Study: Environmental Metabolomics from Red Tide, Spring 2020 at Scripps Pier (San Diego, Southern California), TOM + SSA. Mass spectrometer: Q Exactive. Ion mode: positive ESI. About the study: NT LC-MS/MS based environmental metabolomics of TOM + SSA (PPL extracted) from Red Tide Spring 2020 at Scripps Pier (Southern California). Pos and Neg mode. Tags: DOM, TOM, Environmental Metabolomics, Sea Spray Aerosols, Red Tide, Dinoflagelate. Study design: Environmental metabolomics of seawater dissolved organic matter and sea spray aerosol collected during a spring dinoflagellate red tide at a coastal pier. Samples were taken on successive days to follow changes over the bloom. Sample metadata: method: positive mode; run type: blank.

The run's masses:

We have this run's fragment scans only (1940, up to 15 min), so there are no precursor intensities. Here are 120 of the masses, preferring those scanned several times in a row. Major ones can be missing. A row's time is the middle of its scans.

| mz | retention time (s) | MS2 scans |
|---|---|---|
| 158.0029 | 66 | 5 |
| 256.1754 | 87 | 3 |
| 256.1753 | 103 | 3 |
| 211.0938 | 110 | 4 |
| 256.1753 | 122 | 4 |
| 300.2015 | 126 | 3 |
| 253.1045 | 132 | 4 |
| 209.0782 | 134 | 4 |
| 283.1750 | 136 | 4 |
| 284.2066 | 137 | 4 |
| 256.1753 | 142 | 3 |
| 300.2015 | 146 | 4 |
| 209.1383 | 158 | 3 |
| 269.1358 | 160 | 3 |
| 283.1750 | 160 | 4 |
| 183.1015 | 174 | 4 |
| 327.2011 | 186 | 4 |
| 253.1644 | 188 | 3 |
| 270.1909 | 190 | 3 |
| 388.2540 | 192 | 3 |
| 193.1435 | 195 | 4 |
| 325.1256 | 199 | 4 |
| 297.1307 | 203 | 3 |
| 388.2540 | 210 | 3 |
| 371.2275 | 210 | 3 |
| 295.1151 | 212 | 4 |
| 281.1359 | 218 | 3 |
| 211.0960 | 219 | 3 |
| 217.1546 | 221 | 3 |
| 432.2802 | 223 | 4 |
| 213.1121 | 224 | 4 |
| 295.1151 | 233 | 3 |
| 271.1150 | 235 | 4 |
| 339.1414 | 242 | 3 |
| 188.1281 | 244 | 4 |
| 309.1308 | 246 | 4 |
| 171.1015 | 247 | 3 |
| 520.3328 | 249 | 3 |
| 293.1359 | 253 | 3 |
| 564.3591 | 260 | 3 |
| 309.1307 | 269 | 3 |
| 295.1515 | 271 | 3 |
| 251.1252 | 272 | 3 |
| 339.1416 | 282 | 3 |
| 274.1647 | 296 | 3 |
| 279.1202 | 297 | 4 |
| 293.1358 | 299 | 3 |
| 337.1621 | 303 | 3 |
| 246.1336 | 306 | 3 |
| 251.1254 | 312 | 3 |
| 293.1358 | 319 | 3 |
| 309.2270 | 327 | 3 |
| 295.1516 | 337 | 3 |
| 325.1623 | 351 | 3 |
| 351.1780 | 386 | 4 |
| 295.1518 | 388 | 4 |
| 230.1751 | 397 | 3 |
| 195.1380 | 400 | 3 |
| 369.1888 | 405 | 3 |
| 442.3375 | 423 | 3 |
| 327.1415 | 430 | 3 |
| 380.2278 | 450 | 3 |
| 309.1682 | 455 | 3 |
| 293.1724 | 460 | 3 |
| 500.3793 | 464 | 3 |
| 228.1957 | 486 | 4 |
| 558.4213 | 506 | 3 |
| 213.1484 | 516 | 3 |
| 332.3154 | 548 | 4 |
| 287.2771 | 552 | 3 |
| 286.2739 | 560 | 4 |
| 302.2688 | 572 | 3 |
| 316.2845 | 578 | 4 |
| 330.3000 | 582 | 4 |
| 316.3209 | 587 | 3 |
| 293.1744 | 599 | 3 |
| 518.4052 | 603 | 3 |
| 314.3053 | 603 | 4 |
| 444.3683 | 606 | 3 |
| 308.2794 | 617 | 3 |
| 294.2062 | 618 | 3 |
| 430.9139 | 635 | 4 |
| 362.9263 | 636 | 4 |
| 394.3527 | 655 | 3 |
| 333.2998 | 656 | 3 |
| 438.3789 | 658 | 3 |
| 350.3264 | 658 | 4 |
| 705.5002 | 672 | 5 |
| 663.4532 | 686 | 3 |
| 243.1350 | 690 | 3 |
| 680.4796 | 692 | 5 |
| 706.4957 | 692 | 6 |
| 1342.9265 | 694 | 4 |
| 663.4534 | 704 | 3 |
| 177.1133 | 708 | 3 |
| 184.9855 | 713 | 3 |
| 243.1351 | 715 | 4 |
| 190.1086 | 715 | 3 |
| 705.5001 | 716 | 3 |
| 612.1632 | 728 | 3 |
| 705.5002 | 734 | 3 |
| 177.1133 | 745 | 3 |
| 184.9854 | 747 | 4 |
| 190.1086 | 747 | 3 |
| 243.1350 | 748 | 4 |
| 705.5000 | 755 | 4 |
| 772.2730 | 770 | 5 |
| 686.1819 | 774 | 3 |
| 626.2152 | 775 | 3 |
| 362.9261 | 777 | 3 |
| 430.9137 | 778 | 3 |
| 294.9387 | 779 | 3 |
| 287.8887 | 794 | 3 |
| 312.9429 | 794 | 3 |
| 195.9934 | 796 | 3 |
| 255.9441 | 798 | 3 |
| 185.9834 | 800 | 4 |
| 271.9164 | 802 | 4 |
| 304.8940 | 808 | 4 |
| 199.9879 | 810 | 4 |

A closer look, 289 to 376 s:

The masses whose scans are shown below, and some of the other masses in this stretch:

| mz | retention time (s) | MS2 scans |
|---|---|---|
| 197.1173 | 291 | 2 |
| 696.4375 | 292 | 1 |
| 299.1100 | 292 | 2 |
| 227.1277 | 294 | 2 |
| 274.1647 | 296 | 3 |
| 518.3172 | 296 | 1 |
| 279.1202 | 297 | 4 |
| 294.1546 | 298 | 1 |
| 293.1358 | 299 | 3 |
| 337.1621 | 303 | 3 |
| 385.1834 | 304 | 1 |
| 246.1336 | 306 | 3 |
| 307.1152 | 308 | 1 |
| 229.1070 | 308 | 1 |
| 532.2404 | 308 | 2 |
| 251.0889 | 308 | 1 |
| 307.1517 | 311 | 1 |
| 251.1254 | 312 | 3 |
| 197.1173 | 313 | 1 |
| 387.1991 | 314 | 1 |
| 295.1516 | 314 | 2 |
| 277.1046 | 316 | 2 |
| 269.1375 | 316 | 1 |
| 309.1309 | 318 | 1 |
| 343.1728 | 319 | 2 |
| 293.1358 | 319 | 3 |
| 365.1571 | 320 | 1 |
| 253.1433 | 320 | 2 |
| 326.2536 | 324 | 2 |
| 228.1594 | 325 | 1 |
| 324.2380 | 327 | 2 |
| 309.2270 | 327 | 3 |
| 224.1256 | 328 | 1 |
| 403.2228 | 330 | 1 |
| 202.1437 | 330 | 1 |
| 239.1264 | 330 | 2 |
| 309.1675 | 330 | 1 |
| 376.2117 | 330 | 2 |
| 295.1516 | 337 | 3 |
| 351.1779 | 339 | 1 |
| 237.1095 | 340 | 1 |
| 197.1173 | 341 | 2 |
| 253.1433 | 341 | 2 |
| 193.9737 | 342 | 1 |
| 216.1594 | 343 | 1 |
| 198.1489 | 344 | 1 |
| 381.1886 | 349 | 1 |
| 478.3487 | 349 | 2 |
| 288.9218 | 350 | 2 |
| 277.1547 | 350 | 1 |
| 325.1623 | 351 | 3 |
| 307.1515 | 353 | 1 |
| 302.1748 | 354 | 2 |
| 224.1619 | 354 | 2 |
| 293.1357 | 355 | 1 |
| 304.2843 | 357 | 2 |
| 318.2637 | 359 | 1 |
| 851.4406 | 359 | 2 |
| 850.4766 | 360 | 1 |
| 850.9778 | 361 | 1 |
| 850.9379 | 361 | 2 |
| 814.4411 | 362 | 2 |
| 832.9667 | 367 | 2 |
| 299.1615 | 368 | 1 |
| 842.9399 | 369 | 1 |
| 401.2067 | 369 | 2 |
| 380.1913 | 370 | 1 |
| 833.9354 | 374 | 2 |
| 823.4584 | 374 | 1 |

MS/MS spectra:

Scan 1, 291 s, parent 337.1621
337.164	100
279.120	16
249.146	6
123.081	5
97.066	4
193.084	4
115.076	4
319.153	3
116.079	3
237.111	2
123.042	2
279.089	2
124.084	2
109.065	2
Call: Precursor loses H2O to 319.153. Ion C16H26NaO6+, likely [M+Na]+ of C16H26O6; structure open. Estimated probability 0.84.

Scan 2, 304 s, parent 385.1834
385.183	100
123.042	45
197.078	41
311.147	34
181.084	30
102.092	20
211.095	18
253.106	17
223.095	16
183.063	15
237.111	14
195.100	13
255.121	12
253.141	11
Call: Precursor loses C5H8O4 to 253.141. Best ion formula, uncertain: C17H30NaO8+. This ion alone may not settle the call. Estimated probability 0.86.

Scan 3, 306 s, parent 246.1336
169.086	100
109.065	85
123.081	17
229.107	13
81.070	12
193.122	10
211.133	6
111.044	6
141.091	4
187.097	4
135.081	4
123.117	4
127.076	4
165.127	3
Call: Ion C11H20NO5+, likely [M+NH4]+ of C11H16O5; structure open. Estimated probability 0.99.

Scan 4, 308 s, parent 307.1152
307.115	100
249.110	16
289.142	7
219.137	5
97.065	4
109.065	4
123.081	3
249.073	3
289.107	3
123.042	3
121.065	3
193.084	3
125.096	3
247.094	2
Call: Ion C14H20NaO6+, likely [M+Na]+ of C14H20O6; structure open. Estimated probability 0.97.

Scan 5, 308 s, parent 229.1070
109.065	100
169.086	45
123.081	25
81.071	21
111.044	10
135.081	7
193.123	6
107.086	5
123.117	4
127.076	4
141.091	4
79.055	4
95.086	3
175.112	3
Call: Appears at about the same time as scan 3, and the two masses fit one molecule, C11H16O5, as [M+NH4]+ there and [M+H]+ here. So this ion is probably C11H17O5+.

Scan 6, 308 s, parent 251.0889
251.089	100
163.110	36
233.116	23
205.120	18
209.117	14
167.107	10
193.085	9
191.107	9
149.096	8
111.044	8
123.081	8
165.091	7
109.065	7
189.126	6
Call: Appears at about the same time as scan 3, and together they fit one molecule, C11H16O5, as [M+NH4]+ there and [M+Na]+ here. That would make the ion C11H16NaO5+.

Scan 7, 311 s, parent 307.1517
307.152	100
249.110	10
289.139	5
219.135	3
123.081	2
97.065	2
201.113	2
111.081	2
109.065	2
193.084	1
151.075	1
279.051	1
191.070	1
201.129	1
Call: Composition C15H24NaO5+; not identified further. Estimated probability 0.90.

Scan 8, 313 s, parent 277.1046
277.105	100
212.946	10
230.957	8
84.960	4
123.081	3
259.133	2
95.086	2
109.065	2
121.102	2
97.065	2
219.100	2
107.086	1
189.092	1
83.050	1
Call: Composition C13H18NaO5+; not identified further. This ion alone may not settle the call.

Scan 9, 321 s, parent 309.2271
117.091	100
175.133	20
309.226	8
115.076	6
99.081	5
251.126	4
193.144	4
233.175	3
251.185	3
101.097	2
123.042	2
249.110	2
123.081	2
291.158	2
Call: Composition C15H33O6+; not identified further. Estimated probability 1.00. Class: Organooxygen compounds.

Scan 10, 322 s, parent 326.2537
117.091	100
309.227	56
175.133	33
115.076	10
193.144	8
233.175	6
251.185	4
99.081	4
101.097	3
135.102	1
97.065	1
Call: Precursor loses NH3 to 309.227. [M+NH4]+ of C15H32O6; a weak lead is PPG (5), CC(O)COC(C)COC(C)COC(C)COC(C)CO or something close to it. Estimated probability 0.57. Class: Organooxygen compounds.
Chance of each structure for C15H32O6 [M+NH4]+:
PPG (5), CC(O)COC(C)COC(C)COC(C)COC(C)CO 0.33
OCCCOCCCOCCCOCCCOCCCO 0.22
CC(O)COCC(C)OCC(C)OCC(C)OCC(C)O (in silico) 0.06
CC(O)COC(C)COCC(C)OCC(C)OCC(C)O 0.04
CC(O)COCC(C)OC(C)COCC(C)OC(C)CO 0.03
other 0.32

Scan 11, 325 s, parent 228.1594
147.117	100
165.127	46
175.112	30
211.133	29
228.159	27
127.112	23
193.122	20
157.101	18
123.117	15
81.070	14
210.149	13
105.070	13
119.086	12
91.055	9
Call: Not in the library, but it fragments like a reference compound (NC(CCCCCC(=O)O)CCCCC(=O)O) offset by -18.0106 = -H2O. (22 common, 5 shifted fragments) Ion formula C12H22NO3+. The formula is firmer than the structure.

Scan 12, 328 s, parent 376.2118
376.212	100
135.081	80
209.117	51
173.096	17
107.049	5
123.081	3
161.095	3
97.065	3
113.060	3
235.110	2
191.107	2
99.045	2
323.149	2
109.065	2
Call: Composition C21H30NO5+; not identified further. Estimated probability 1.00. Class: Benzene and substituted derivatives.

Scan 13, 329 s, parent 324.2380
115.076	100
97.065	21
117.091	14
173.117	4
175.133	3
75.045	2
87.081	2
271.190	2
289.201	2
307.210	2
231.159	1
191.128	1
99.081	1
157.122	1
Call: Ion C15H34NO6+, likely [M+NH4]+ of C15H30O6; structure open. Estimated probability 0.99.

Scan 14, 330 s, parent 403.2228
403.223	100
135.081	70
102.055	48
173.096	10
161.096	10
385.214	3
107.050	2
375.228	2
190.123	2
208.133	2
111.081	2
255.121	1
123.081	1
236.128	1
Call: Ion C22H31N2O5+, likely [M+H]+ of C22H30N2O5; structure open. Estimated probability 0.96. Class: Benzene and substituted derivatives.
Chance of each structure for C22H30N2O5 [M+H]+:
CC(C)(c1ccc(OCC(O)CN)cc1)c1ccc(OCC(O)CNC=O)cc1 (in silico) 0.12
other 0.88

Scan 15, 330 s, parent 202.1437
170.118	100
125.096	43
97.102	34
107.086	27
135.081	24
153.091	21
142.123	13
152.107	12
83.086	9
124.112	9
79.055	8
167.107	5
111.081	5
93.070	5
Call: Ion C10H20NO3+, likely [M+H]+ of C10H19NO3; structure open. Estimated probability 0.99.
Chance of each structure for C10H19NO3 [M+H]+:
methyl 9-amino-9-oxononanoate, COC(=O)CCCCCCCC(N)=O 0.42
10-amino-10-oxodecanoic acid, NC(=O)CCCCCCCCC(=O)O 0.03
8-amino-3,6-dimethyl-8-oxooctanoic acid, CC(CCC(C)CC(=O)O)CC(N)=O 0.03
other 0.52

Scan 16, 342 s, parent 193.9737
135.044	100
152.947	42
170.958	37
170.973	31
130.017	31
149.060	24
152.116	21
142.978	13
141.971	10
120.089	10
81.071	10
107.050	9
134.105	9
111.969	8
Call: Unassigned.

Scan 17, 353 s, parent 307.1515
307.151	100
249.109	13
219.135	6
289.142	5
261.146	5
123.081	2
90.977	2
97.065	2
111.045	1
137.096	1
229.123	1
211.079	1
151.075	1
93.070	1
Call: Precursor loses H2O to 289.142, CH2O2 to 261.146. Ion C15H24NaO5+, likely [M+Na]+ of C15H24O5; structure open.

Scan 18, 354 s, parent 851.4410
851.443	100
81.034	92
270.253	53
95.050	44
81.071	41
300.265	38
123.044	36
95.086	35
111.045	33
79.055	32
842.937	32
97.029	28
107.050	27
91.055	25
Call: Low-mass fragments fit 123.044 C7H7O2+, 95.086 C7H11+, 95.050 C6H7O+, 81.071 C6H9+, 81.034 C5H5O+.

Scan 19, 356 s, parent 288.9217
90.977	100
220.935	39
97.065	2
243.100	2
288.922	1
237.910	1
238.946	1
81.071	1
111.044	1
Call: Likely inorganic or metal-containing ion. This scan alone may not settle the call. Estimated probability 0.78.

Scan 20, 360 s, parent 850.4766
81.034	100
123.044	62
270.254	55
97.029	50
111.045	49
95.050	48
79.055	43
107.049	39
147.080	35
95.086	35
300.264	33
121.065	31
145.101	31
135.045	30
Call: Low-mass fragments fit 123.044 C7H7O2+, 111.045 C6H7O2+, 97.029 C5H5O2+, 95.050 C6H7O+, 81.034 C5H5O+.

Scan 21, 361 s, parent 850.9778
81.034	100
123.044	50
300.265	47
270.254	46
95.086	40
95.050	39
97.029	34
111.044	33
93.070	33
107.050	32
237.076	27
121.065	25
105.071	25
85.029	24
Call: Low-mass fragments fit 123.044 C7H7O2+, 97.029 C5H5O2+, 95.086 C7H11+, 95.050 C6H7O+, 81.034 C5H5O+.

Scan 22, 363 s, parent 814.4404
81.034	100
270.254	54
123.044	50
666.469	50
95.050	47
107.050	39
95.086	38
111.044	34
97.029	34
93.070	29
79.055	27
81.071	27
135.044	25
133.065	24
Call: Low-mass fragments fit 123.044 C7H7O2+, 107.050 C7H7O+, 95.086 C7H11+, 95.050 C6H7O+, 81.034 C5H5O+.

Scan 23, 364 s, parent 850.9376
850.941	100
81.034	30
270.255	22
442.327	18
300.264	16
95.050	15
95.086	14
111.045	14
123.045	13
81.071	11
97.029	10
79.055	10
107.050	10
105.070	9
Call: Low-mass fragments fit 123.045 C7H7O2+, 111.045 C6H7O2+, 95.086 C7H11+, 95.050 C6H7O+, 81.034 C5H5O+.

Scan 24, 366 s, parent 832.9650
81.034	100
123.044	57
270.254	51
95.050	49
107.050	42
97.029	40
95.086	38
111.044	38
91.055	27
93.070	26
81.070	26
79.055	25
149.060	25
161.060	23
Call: Low-mass fragments fit 123.044 C7H7O2+, 107.050 C7H7O+, 97.029 C5H5O2+, 95.050 C6H7O+, 81.034 C5H5O+.

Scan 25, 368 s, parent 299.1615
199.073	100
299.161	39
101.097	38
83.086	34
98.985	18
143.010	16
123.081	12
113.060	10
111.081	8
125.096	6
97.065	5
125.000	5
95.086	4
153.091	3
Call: Tentatively Bis(2-butoxyethyl) hydrogen phosphate, CCCCOCCOP(=O)(O)OCCOCCCC (C12H27O6P, [M+H]+). Estimated probability 0.58.
Chance of each structure for C12H27O6P [M+H]+:
Bis(2-butoxyethyl) hydrogen phosphate, CCCCOCCOP(=O)(O)OCCOCCCC 0.58
other 0.42

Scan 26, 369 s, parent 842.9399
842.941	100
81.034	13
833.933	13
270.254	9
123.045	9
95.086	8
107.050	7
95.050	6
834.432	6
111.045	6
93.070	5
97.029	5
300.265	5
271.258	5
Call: Low-mass fragments fit 123.045 C7H7O2+, 107.050 C7H7O+, 95.086 C7H11+, 95.050 C6H7O+, 81.034 C5H5O+.

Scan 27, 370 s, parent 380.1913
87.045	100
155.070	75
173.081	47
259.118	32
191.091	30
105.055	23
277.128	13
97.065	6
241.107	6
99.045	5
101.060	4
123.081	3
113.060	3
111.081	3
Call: [M+NH4]+ of C16H26O9; a weak lead is CC(O)CC(=O)OC(C)CC(=O)OC(C)CC(=O)OC(C)CC(=O)O or something close to it. Estimated probability 0.52.
Chance of each structure for C16H26O9 [M+NH4]+:
CC(O)CC(=O)OC(C)CC(=O)OC(C)CC(=O)OC(C)CC(=O)O 0.33
other 0.67

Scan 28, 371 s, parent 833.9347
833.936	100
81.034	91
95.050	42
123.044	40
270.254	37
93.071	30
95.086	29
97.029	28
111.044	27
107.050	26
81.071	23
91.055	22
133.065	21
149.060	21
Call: Low-mass fragments fit 123.044 C7H7O2+, 95.086 C7H11+, 95.050 C6H7O+, 93.071 C7H9+, 81.034 C5H5O+.

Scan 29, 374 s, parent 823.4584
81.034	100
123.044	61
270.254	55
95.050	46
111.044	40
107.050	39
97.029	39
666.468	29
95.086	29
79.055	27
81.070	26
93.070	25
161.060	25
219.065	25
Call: Best ion formula, uncertain: C42H67N2O14+. Estimated probability 0.58.
Chance of each structure for C42H63NO14 [M+NH4]+:
CC=CC=CC1OC(O)(C(COC2CC(O)C(O)C(C)O2)C(=O)NCC=CC=C(C)C(OC)C(C)C2CC(O)C(C=CC=CC=CC(=O)O)O2)C(O)C(O)C1(C)C 0.14
other 0.86

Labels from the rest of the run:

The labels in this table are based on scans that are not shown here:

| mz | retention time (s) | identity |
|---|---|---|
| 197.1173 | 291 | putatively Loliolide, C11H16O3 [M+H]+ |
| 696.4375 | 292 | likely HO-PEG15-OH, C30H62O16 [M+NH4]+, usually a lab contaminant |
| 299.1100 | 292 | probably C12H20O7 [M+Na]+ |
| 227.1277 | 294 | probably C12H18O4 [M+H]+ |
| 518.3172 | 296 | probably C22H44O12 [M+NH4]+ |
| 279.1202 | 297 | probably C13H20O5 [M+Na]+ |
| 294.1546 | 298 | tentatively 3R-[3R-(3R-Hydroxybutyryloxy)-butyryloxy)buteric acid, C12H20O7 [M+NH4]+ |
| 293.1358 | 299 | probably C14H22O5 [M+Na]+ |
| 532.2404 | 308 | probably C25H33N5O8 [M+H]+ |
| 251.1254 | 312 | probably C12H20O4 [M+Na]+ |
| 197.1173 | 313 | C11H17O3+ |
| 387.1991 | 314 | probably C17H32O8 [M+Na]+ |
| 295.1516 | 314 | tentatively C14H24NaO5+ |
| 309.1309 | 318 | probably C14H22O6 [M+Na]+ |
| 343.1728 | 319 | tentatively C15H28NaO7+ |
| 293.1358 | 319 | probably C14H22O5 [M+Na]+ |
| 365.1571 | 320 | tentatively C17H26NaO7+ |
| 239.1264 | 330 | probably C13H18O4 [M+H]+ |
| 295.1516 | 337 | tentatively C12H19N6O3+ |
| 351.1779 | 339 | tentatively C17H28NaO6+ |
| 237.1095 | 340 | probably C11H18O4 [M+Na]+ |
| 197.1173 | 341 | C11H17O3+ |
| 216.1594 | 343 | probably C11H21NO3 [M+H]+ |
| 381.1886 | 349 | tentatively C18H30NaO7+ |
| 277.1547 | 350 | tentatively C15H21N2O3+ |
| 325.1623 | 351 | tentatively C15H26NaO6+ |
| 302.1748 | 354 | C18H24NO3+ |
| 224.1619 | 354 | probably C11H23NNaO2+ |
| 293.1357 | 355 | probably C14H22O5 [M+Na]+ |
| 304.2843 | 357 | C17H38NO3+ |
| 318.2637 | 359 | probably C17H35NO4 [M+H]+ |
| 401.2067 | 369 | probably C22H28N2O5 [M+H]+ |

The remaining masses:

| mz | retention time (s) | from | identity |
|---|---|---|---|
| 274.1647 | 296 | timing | probably [M+NH4]+ of the molecule that gives 279.1202 (C13H20O5) |
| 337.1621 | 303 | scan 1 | probably C16H26O6 [M+Na]+ |
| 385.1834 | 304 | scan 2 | tentatively C17H30NaO8+ |
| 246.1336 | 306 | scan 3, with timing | probably [M+NH4]+ of the molecule that gives 229.1070 (C11H16O5) |
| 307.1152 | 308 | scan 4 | probably C14H20O6 [M+Na]+ |
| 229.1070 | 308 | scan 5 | probably C11H16O5 [M+H]+ |
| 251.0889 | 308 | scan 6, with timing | probably [M+Na]+ of the molecule that gives 229.1070 (C11H16O5) |
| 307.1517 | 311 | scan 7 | C15H24NaO5+ |
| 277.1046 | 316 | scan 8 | probably C13H18NaO5+ |
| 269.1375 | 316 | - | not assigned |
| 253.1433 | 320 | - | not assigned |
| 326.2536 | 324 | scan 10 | tentatively PPG (5) or an isomer, C15H32O6 [M+NH4]+, usually a lab contaminant |
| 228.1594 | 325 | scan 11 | C12H22NO3+ |
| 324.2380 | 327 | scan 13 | probably C15H30O6 [M+NH4]+ |
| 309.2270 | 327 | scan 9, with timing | probably [M+H]+ of the molecule that gives 326.2536 (tentatively PPG (5) or an isomer), usually a lab contaminant |
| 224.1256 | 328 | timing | probably [M+Na]+ of the molecule that gives 202.1437 (C10H19NO3) |
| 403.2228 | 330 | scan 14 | probably C22H30N2O5 [M+H]+ |
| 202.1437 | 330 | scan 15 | probably C10H19NO3 [M+H]+ |
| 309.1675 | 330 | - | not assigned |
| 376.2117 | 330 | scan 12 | C21H30NO5+ |
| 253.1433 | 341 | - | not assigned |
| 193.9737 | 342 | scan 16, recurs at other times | not assigned (perhaps background, or a peak's tail) |
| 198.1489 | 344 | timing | probably [M+H-H2O]+ of the molecule that gives 216.1594 (C11H21NO3) |
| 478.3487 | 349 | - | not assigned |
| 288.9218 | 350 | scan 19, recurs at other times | probably an inorganic or metal-containing ion (perhaps background, or a peak's tail) |
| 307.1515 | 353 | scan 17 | probably C15H24O5 [M+Na]+ |
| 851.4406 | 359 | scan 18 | not assigned |
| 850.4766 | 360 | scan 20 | not assigned |
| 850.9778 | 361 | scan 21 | not assigned |
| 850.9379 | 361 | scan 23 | not assigned |
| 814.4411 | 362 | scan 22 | not assigned |
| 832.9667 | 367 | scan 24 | not assigned |
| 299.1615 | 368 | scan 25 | tentatively Bis(2-butoxyethyl) hydrogen phosphate, C12H27O6P [M+H]+, usually a lab contaminant |
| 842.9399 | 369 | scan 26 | not assigned |
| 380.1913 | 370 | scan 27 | tentatively CC(O)CC(=O)OC(C)CC(=O)OC(C)CC(=O)OC(C)CC(=O)O or an isomer, C16H26O9 [M+NH4]+ |
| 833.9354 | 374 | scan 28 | not assigned |
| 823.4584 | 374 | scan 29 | tentatively C42H67N2O14+ |

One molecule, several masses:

- At 297 s, 2 masses probably come from one molecule, C13H20O5: 279.1202 [M+Na]+ and 274.1647 [M+NH4]+.
- At 308 s, 3 masses probably come from one molecule, C11H16O5: 229.1070 [M+H]+, 251.0889 [M+Na]+ and 246.1336 [M+NH4]+.
- At 324 s, 2 masses probably come from one molecule, tentatively PPG (5) or an isomer (C15H32O6), usually a lab contaminant: 326.2536 [M+NH4]+ and 309.2270 [M+H]+.
- At 330 s, 2 masses probably come from one molecule, C10H19NO3: 202.1437 [M+H]+ and 224.1256 [M+Na]+.
- At 343 s, 2 masses probably come from one molecule, C11H21NO3: 216.1594 [M+H]+ and 198.1489 [M+H-H2O]+.